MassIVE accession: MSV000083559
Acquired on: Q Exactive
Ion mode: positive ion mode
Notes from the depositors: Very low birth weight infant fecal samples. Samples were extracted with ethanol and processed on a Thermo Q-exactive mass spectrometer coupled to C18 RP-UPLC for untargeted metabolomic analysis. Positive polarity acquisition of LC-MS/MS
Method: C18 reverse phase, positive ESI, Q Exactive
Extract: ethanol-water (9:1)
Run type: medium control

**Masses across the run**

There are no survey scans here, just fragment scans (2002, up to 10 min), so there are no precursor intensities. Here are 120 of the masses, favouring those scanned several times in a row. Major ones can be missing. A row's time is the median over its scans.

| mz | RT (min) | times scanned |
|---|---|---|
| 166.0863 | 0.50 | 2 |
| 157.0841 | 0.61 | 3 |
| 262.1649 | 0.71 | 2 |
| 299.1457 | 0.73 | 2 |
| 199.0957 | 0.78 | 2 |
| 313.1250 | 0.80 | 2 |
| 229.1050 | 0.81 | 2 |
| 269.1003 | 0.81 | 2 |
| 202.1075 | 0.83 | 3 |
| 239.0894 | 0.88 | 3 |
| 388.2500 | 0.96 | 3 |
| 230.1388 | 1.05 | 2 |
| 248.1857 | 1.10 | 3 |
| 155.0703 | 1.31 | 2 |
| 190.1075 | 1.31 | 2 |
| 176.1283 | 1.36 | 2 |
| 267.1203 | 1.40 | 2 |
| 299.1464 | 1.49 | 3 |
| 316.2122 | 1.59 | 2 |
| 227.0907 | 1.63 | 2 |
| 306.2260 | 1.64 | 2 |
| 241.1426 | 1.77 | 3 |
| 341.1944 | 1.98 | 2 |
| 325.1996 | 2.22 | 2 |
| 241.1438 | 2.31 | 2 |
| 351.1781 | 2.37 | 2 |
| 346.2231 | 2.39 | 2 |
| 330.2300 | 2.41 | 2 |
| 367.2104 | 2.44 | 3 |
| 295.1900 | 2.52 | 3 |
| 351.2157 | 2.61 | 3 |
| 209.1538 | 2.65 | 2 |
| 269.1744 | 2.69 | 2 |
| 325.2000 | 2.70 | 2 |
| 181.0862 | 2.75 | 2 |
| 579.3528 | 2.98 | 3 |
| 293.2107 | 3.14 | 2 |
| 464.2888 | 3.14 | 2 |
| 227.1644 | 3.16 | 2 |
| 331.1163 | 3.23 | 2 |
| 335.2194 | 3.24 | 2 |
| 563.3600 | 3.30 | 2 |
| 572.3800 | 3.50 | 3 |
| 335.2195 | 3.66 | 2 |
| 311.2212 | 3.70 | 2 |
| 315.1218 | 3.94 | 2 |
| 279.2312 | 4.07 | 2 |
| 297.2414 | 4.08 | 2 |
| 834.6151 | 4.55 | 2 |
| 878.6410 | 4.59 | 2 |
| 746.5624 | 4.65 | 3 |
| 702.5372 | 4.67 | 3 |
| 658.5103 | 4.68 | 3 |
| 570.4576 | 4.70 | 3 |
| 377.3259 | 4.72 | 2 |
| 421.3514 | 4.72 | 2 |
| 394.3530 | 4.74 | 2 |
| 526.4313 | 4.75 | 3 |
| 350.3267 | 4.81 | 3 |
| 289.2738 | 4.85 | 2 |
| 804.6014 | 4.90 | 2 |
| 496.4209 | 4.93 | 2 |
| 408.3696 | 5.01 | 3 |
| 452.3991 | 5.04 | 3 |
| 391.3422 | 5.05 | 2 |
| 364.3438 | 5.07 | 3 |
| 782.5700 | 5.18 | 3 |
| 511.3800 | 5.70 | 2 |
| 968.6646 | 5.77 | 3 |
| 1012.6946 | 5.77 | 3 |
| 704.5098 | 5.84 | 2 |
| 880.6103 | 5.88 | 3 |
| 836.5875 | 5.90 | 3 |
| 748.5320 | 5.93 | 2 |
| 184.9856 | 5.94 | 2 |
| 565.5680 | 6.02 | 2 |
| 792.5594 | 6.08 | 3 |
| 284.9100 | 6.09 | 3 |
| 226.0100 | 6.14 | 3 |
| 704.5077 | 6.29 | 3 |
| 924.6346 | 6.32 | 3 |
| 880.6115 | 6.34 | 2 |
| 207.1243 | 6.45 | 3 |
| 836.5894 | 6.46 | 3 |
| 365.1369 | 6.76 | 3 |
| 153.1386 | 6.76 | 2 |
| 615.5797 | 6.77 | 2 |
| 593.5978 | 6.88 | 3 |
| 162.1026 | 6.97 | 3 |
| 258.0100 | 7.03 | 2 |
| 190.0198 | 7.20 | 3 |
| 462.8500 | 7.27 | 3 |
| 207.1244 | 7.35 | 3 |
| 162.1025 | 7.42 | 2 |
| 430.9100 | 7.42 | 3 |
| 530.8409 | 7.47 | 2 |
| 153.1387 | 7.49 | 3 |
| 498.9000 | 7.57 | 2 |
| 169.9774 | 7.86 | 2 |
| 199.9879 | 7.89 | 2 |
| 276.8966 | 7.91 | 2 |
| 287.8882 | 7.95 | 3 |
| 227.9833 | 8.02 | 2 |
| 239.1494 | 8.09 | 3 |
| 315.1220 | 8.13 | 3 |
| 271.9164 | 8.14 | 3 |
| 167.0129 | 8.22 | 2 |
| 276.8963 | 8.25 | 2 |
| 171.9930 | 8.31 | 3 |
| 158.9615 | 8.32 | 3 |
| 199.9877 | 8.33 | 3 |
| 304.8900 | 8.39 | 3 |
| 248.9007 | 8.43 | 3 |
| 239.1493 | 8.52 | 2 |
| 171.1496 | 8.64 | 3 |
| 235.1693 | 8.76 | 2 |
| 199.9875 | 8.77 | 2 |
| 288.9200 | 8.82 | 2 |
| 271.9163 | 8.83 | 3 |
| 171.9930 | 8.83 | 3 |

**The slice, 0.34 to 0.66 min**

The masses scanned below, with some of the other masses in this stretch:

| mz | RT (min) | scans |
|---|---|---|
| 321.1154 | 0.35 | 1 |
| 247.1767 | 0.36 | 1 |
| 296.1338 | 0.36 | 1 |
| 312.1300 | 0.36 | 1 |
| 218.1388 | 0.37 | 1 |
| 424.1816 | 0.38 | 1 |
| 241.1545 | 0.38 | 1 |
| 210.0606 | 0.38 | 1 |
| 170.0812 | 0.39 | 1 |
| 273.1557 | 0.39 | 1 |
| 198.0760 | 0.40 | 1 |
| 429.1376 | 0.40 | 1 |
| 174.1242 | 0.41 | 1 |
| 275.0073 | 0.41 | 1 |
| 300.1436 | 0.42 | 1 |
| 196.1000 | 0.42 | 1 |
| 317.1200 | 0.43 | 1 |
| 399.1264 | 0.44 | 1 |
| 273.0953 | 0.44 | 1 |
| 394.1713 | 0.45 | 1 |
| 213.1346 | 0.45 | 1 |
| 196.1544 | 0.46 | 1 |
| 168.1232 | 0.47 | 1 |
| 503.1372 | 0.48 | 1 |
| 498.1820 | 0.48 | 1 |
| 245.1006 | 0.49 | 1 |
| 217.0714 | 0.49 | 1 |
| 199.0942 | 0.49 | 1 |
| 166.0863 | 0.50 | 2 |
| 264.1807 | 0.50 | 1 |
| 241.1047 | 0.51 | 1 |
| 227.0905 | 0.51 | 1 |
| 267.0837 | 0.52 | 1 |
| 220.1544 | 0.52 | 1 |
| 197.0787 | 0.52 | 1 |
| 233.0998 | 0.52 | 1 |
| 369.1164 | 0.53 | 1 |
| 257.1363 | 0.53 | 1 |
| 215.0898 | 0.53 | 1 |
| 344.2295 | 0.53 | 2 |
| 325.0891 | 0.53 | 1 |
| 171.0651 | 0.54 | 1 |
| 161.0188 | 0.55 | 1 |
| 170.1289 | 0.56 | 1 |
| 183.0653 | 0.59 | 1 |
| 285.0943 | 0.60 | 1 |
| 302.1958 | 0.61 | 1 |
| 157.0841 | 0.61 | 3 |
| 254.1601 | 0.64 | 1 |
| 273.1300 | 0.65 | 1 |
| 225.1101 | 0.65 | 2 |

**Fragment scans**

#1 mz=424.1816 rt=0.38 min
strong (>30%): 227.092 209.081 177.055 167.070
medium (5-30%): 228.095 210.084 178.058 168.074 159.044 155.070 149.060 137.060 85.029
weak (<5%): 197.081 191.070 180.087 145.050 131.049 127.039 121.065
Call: Likely formula C17H26O11 ([M+NH4]+, ion C17H30NO11+).
Possible structures for C17H26O11 [M+NH4]+ (probability): COc1cc(C(O)C(O)CO)cc(OC)c1OC1OC(CO)C(O)C(O)C1O: 15% | COc1cc(C(O)C(CO)OC2OC(CO)C(O)C(O)C2O)cc(OC)c1O: 13% | COc1cc(C(OC2OC(CO)C(O)C(O)C2O)C(O)CO)cc(OC)c1O: 12% | COc1cc(C(O)C(O)COC2OC(CO)C(O)C(O)C2O)cc(OC)c1O: 3% | not listed: 57%
Assigned peaks: 227.092 = C11H15O5+ | 209.081 = C11H13O4+ | 177.055 = C10H9O3+ | 167.070 = C9H11O3+ | 159.044 = C10H7O2+ | 155.070 = C8H11O3+ | 149.060 = C9H9O2+ | 137.060 = C8H9O2+ | 121.065 = C8H9O+ | 85.029 = C4H5O2+

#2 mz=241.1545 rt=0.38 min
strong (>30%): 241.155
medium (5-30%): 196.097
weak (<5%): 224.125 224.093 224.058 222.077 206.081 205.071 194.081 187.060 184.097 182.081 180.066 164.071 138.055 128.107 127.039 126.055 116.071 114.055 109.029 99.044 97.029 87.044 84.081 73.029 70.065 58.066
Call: Losses from the precursor: C2H7N to 196.097, C3H9N to 182.081. Fragments with one fitting formula: 116.071 C5H10NO2+, 114.055 C5H8NO2+, 87.044 C4H7O2+, 84.081 C5H10N+, 73.029 C3H5O2+, 70.065 C4H8N+, 58.066 C3H8N+.

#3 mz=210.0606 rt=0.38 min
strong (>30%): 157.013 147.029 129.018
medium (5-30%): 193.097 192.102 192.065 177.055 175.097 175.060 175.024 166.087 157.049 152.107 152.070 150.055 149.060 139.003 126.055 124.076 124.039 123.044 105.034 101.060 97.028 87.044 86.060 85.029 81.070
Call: Likely formula C6H8O7 ([M+NH4]+, ion C6H12NO7+).
Possible structures for C6H8O7 [M+NH4]+ (probability): Citric acid, O=C(O)CC(O)(CC(=O)O)C(=O)O: 17% | not listed: 83%
Assigned peaks: 175.024 = C6H7O6+ (loss of H2O + NH3) | 157.013 = C6H5O5+ (loss of 2 H2O + NH3) | 147.029 = C5H7O5+ (loss of CH5NO2) | 129.018 = C5H5O4+ | 101.060 = C5H9O2+ | 97.028 = C5H5O2+ | 87.044 = C4H7O2+ | 85.029 = C4H5O2+

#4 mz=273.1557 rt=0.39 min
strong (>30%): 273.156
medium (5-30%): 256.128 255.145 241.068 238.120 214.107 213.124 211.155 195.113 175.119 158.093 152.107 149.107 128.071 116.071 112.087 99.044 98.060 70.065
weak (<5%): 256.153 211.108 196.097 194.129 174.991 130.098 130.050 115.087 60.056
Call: Level 3: related to the [M+H]+ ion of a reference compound, CCC=CC(=O)NC(CCCNC(=N)N)C(=O)O, with +O (+15.9949 Da). That gives C11H20N4O4 ([M+H]+). Treat the relationship as a lead only.
Assigned peaks: 273.156 = C11H21N4O4+ precursor | 256.128 = C11H18N3O4+ (loss of NH3) | 255.145 = C11H19N4O3+ (loss of H2O) | 214.107 = C10H16NO4+ (loss of CH5N3) | 213.124 = C10H17N2O3+ (loss of CH4N2O) | 195.113 = C10H15N2O2+ (loss of CH6N2O2) | 194.129 = C10H16N3O+ (loss of CH5NO3) | 175.119 = C6H15N4O2+ (loss of C5H6O2) | 158.093 = C6H12N3O2+ | 152.107 = C9H14NO+ | 130.098 = C5H12N3O+ | 116.071 = C5H10NO2+ | 115.087 = C5H11N2O+ | 112.087 = C5H10N3+ | 99.044 = C5H7O2+ | 98.060 = C5H8NO+ | 70.065 = C4H8N+

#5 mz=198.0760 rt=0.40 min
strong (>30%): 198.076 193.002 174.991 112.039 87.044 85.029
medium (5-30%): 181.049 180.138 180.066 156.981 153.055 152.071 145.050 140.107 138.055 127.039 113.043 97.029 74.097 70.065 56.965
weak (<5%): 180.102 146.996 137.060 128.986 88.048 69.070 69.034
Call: Probably not a sample metabolite as such: calcium adduct ion, CaC3H16N3O4+.

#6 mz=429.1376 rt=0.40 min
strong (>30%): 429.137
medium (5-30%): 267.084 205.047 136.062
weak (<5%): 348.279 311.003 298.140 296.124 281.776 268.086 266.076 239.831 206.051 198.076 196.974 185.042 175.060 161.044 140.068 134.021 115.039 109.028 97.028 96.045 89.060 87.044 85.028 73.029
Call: Elutes with scan 1, and together they fit one molecule, C17H26O11, as [M+NH4]+ there and [M+Na]+ here. Tentatively COc1cc(C(O)C(O)CO)cc(OC)c1OC1OC(CO)C(O)C(O)C1O or a related isomer (C17H26O11, [M+Na]+).
Assigned peaks: 429.137 = C17H26NaO11+ precursor | 267.084 = C11H16NaO6+ | 266.076 = C11H15NaO6+• | 205.047 = C9H10NaO4+ | 185.042 = C6H10NaO5+ | 175.060 = C7H11O5+ | 161.044 = C6H9O5+ | 115.039 = C5H7O3+ | 109.028 = C6H5O2+ | 97.028 = C5H5O2+ | 89.060 = C4H9O2+ | 87.044 = C4H7O2+ | 85.028 = C4H5O2+ | 73.029 = C3H5O2+

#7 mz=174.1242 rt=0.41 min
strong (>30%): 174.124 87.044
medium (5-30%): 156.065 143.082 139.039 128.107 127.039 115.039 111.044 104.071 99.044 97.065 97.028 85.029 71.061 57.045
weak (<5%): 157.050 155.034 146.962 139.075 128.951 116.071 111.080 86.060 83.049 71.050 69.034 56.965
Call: Likely formula C7H15N3O2 ([M+H]+, ion C7H16N3O2+). A better scan would help confirm this.
Possible structures for C7H15N3O2 [M+H]+ (probability): CN=C(NC)NCCCC(=O)O (in silico): 20% | not listed: 80%
Assigned peaks: 174.124 = C7H16N3O2+ precursor | 143.082 = C6H11N2O2+ (loss of CH5N) | 116.071 = C5H10NO2+ (loss of C2H6N2) | 104.071 = C4H10NO2+ (loss of C3H6N2) | 99.044 = C5H7O2+ (loss of C2H9N3) | 97.065 = C6H9O+ (loss of CH7N3O) | 87.044 = C4H7O2+ (loss of C3H9N3) | 86.060 = C4H8NO+ (loss of C3H8N2O) | 85.029 = C4H5O2+ (loss of C3H11N3) | 83.049 = C5H7O+ (loss of C2H9N3O) | 71.061 = C3H7N2+ | 71.050 = C4H7O+ | 69.034 = C4H5O+ | 57.045 = C2H5N2+

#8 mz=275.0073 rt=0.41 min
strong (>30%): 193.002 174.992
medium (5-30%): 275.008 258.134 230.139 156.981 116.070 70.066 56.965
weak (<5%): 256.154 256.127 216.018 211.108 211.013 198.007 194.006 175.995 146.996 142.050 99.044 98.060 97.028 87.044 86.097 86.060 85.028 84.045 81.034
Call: Likely metal adduct ion.

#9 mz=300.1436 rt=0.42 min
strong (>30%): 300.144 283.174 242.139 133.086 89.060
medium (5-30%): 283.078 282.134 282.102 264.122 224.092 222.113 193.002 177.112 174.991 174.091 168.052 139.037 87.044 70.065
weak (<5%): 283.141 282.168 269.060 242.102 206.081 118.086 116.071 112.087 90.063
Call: Likely formula C14H21NO6 ([M+H]+, ion C14H22NO6+). A better scan would help confirm this.
Assigned peaks: 300.144 = C14H22NO6+ precursor | 282.134 = C14H20NO5+ (loss of H2O) | 264.122 = C14H18NO4+ (loss of 2 H2O) | 242.139 = C12H20NO4+ (loss of C2H2O2) | 242.102 = C11H16NO5+ (loss of C3H6O) | 224.092 = C11H14NO4+ (loss of C3H8O2) | 222.113 = C12H16NO3+ (loss of C2H6O3) | 177.112 = C8H17O4+ | 174.091 = C11H12NO+ | 133.086 = C6H13O3+ | 116.071 = C5H10NO2+ | 89.060 = C4H9O2+ | 87.044 = C4H7O2+ | 70.065 = C4H8N+

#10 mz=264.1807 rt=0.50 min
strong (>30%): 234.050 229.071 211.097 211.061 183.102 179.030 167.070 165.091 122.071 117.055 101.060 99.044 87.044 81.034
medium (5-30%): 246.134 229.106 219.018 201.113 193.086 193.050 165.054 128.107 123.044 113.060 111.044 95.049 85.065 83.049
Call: Best ion formula, uncertain: C12H26NO5+. This ion alone may not settle the call.
Assigned peaks: 201.113 = C10H17O4+ | 183.102 = C10H15O3+ | 165.091 = C10H13O2+ | 128.107 = C7H14NO+ | 123.044 = C7H7O2+ | 117.055 = C5H9O3+ | 113.060 = C6H9O2+ | 111.044 = C6H7O2+ | 101.060 = C5H9O2+ | 99.044 = C5H7O2+ | 95.049 = C6H7O+ | 87.044 = C4H7O2+ | 85.065 = C5H9O+ | 83.049 = C5H7O+ | 81.034 = C5H5O+

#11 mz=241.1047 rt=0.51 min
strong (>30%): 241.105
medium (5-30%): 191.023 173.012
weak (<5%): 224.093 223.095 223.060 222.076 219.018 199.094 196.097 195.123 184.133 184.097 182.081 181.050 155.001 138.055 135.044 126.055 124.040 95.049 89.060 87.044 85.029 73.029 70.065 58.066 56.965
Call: Losses from the precursor: H2O to 223.095, C2H2O to 199.094. Fragments with one fitting formula: 89.060 C4H9O2+, 87.044 C4H7O2+, 73.029 C3H5O2+, 70.065 C4H8N+, 58.066 C3H8N+.

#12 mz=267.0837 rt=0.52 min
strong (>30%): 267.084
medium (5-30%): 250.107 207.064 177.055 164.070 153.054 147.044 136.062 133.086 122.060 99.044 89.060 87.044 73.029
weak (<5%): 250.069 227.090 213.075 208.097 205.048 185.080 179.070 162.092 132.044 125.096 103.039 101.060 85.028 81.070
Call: Best ion formula, uncertain: C11H16NaO6+. A better scan would help confirm this.
Assigned peaks: 267.084 = C11H16NaO6+ precursor | 213.075 = C10H13O5+ (loss of CH3NaO) | 205.048 = C9H10NaO4+ (loss of C2H6O2) | 185.080 = C9H13O4+ (loss of C2H3NaO2) | 179.070 = C10H11O3+ | 177.055 = C10H9O3+ | 153.054 = C8H9O3+ | 147.044 = C9H7O2+ | 133.086 = C6H13O3+ | 125.096 = C8H13O+ | 103.039 = C4H7O3+ | 101.060 = C5H9O2+ | 99.044 = C5H7O2+ | 89.060 = C4H9O2+ | 87.044 = C4H7O2+ | 85.028 = C4H5O2+ | 81.070 = C6H9+ | 73.029 = C3H5O2+

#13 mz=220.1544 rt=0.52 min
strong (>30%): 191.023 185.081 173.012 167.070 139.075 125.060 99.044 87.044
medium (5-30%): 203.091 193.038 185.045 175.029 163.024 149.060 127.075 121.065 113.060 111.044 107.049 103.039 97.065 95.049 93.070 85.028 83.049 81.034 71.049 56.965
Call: Best ion formula, uncertain: C10H22NO4+. A better scan would help confirm this.

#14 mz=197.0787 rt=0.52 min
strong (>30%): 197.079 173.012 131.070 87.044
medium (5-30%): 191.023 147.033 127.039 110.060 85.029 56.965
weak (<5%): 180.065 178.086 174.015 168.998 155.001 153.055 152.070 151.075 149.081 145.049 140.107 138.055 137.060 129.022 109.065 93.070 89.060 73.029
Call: Fragments with one fitting formula: 89.060 C4H9O2+, 87.044 C4H7O2+, 85.029 C4H5O2+, 73.029 C3H5O2+.

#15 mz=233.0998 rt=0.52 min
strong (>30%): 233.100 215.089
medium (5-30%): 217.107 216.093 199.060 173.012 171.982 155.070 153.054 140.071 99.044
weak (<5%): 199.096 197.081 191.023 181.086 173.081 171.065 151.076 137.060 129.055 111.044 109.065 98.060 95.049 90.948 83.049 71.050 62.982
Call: Likely formula C8H18O6 ([M+Na]+, ion C8H18NaO6+). A better scan would help confirm this.
Assigned peaks: 233.100 = C8H18NaO6+ precursor | 215.089 = C8H16NaO5+ (loss of H2O) | 173.081 = C8H13O4+ | 155.070 = C8H11O3+ | 137.060 = C8H9O2+ | 111.044 = C6H7O2+ | 109.065 = C7H9O+ | 99.044 = C5H7O2+ | 95.049 = C6H7O+ | 83.049 = C5H7O+ | 71.050 = C4H7O+

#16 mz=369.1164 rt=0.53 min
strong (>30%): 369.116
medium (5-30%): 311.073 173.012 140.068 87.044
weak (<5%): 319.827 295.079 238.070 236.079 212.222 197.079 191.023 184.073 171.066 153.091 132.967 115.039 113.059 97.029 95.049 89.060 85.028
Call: Likely formula C15H22O9 ([M+Na]+, ion C15H22NaO9+). A better scan would help confirm this.
Assigned peaks: 369.116 = C15H22NaO9+ precursor | 311.073 = C12H16NaO8+ (loss of C3H6O) | 295.079 = C12H16NaO7+ (loss of C3H6O2) | 197.079 = C8H14NaO4+ | 171.066 = C8H11O4+ | 153.091 = C9H13O2+ | 115.039 = C5H7O3+ | 113.059 = C6H9O2+ | 97.029 = C5H5O2+ | 95.049 = C6H7O+ | 89.060 = C4H9O2+ | 87.044 = C4H7O2+ | 85.028 = C4H5O2+

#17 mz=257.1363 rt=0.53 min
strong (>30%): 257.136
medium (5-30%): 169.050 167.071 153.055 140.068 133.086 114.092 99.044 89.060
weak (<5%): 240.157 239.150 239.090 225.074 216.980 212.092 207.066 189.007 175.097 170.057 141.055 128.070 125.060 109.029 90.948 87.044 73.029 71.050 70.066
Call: Fragments with one fitting formula: 89.060 C4H9O2+, 87.044 C4H7O2+, 73.029 C3H5O2+, 71.050 C4H7O+, 70.066 C4H8N+.

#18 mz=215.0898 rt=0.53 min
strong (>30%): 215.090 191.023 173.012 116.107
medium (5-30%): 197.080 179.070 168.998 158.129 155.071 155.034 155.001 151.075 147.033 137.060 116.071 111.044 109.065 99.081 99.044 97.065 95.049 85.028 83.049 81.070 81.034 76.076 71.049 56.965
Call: Losses from the precursor: H2O to 197.080. Fragments with one fitting formula: 85.028 C4H5O2+, 81.070 C6H9+, 76.076 C3H10NO+.

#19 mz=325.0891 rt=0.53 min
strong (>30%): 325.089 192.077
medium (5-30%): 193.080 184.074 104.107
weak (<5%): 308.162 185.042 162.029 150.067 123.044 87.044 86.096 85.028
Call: Best ion formula, uncertain: C13H18NaO8+.
Assigned peaks: 325.089 = C13H18NaO8+ precursor | 185.042 = C6H10NaO5+ | 87.044 = C4H7O2+

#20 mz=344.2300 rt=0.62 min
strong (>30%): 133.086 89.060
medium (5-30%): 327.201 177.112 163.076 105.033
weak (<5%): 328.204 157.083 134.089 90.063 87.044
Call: [M+NH4]+ of C14H30O8: heptaethylene glycol, OCCOCCOCCOCCOCCOCCOCCO. Likely class: Organooxygen compounds.
Possible structures for C14H30O8 [M+NH4]+ (probability): heptaethylene glycol, OCCOCCOCCOCCOCCOCCOCCO: 95% | not listed: 5%
Assigned peaks: 327.201 = C14H31O8+ (loss of NH3) | 177.112 = C8H17O4+ (piece *CCOCCOCCOCCO) | 163.076 = C10H11O2+ | 133.086 = C6H13O3+ (piece *CCOCCOCCO) | 105.033 = C7H5O+ | 89.060 = C4H9O2+ (piece *CCOCCO) | 87.044 = C4H7O2+

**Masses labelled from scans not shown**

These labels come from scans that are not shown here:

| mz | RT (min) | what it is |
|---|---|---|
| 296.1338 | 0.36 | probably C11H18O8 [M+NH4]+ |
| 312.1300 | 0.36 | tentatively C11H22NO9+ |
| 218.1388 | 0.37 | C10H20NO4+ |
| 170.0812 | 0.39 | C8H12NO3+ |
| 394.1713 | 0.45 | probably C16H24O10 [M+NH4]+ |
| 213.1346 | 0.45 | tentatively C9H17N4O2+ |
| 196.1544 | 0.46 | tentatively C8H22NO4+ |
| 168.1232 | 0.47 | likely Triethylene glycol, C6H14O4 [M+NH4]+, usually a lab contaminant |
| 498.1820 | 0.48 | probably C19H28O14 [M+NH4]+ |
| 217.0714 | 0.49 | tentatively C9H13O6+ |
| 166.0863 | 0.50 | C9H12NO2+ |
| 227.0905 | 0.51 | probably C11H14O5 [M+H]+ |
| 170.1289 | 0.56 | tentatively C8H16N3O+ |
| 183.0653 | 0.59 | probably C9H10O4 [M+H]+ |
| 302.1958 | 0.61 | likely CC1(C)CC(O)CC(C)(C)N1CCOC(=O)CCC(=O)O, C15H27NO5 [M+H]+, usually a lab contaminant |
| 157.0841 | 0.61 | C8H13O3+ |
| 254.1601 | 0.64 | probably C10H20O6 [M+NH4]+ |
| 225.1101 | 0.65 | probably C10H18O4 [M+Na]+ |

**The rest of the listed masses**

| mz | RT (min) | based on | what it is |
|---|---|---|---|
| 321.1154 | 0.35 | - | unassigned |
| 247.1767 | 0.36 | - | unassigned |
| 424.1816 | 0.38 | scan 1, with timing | probably [M+NH4]+ of the molecule that gives 429.1376 (C17H26O11) |
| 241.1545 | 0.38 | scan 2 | unassigned |
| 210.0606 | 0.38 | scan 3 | probably C6H8O7 [M+NH4]+ |
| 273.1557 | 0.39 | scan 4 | probably C11H20N4O4 [M+H]+ |
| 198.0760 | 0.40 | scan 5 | probably a calcium adduct ion |
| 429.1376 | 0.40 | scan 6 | tentatively COc1cc(C(O)C(O)CO)cc(OC)c1OC1OC(CO)C(O)C(O)C1O or an isomer, C17H26O11 [M+Na]+ |
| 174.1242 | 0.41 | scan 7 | probably C7H15N3O2 [M+H]+ |
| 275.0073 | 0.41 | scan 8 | probably a metal adduct ion |
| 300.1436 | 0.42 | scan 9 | probably C14H21NO6 [M+H]+ |
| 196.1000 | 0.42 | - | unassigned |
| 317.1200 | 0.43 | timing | probably [M+2Na-H]+ of the molecule that gives 273.1557 (C11H20N4O4) |
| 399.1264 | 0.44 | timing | probably [M+Na]+ of the molecule that gives 394.1713 (C16H24O10) |
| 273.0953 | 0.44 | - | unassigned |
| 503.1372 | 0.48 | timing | probably [M+Na]+ of the molecule that gives 498.1820 (C19H28O14) |
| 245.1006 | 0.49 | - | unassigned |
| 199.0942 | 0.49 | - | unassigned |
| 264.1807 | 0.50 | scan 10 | tentatively C12H26NO5+ |
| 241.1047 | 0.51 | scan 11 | unassigned |
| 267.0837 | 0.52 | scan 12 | tentatively C11H16NaO6+ |
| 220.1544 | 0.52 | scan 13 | tentatively C10H22NO4+ |
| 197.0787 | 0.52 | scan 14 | unassigned |
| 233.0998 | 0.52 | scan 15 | probably C8H18O6 [M+Na]+ |
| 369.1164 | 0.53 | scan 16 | probably C15H22O9 [M+Na]+ |
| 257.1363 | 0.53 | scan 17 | unassigned |
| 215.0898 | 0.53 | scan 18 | unassigned |
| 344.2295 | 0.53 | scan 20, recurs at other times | heptaethylene glycol, C14H30O8 [M+NH4]+, usually a lab contaminant (perhaps background, or a peak's tail) |
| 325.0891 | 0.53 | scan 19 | tentatively C13H18NaO8+ |
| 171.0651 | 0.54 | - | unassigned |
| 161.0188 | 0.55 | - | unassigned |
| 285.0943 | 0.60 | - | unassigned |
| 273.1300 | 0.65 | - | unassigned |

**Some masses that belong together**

- At 0.39 min, 2 masses probably come from one molecule, C11H20N4O4: 273.1557 [M+H]+ and 317.1200 [M+2Na-H]+.
- At 0.40 min, 2 masses probably come from one molecule, tentatively COc1cc(C(O)C(O)CO)cc(OC)c1OC1OC(CO)C(O)C(O)C1O or an isomer (C17H26O11): 429.1376 [M+Na]+ and 424.1816 [M+NH4]+.
- At 0.45 min, 2 masses probably come from one molecule, C16H24O10: 394.1713 [M+NH4]+ and 399.1264 [M+Na]+.
- At 0.48 min, 2 masses probably come from one molecule, C19H28O14: 498.1820 [M+NH4]+ and 503.1372 [M+Na]+.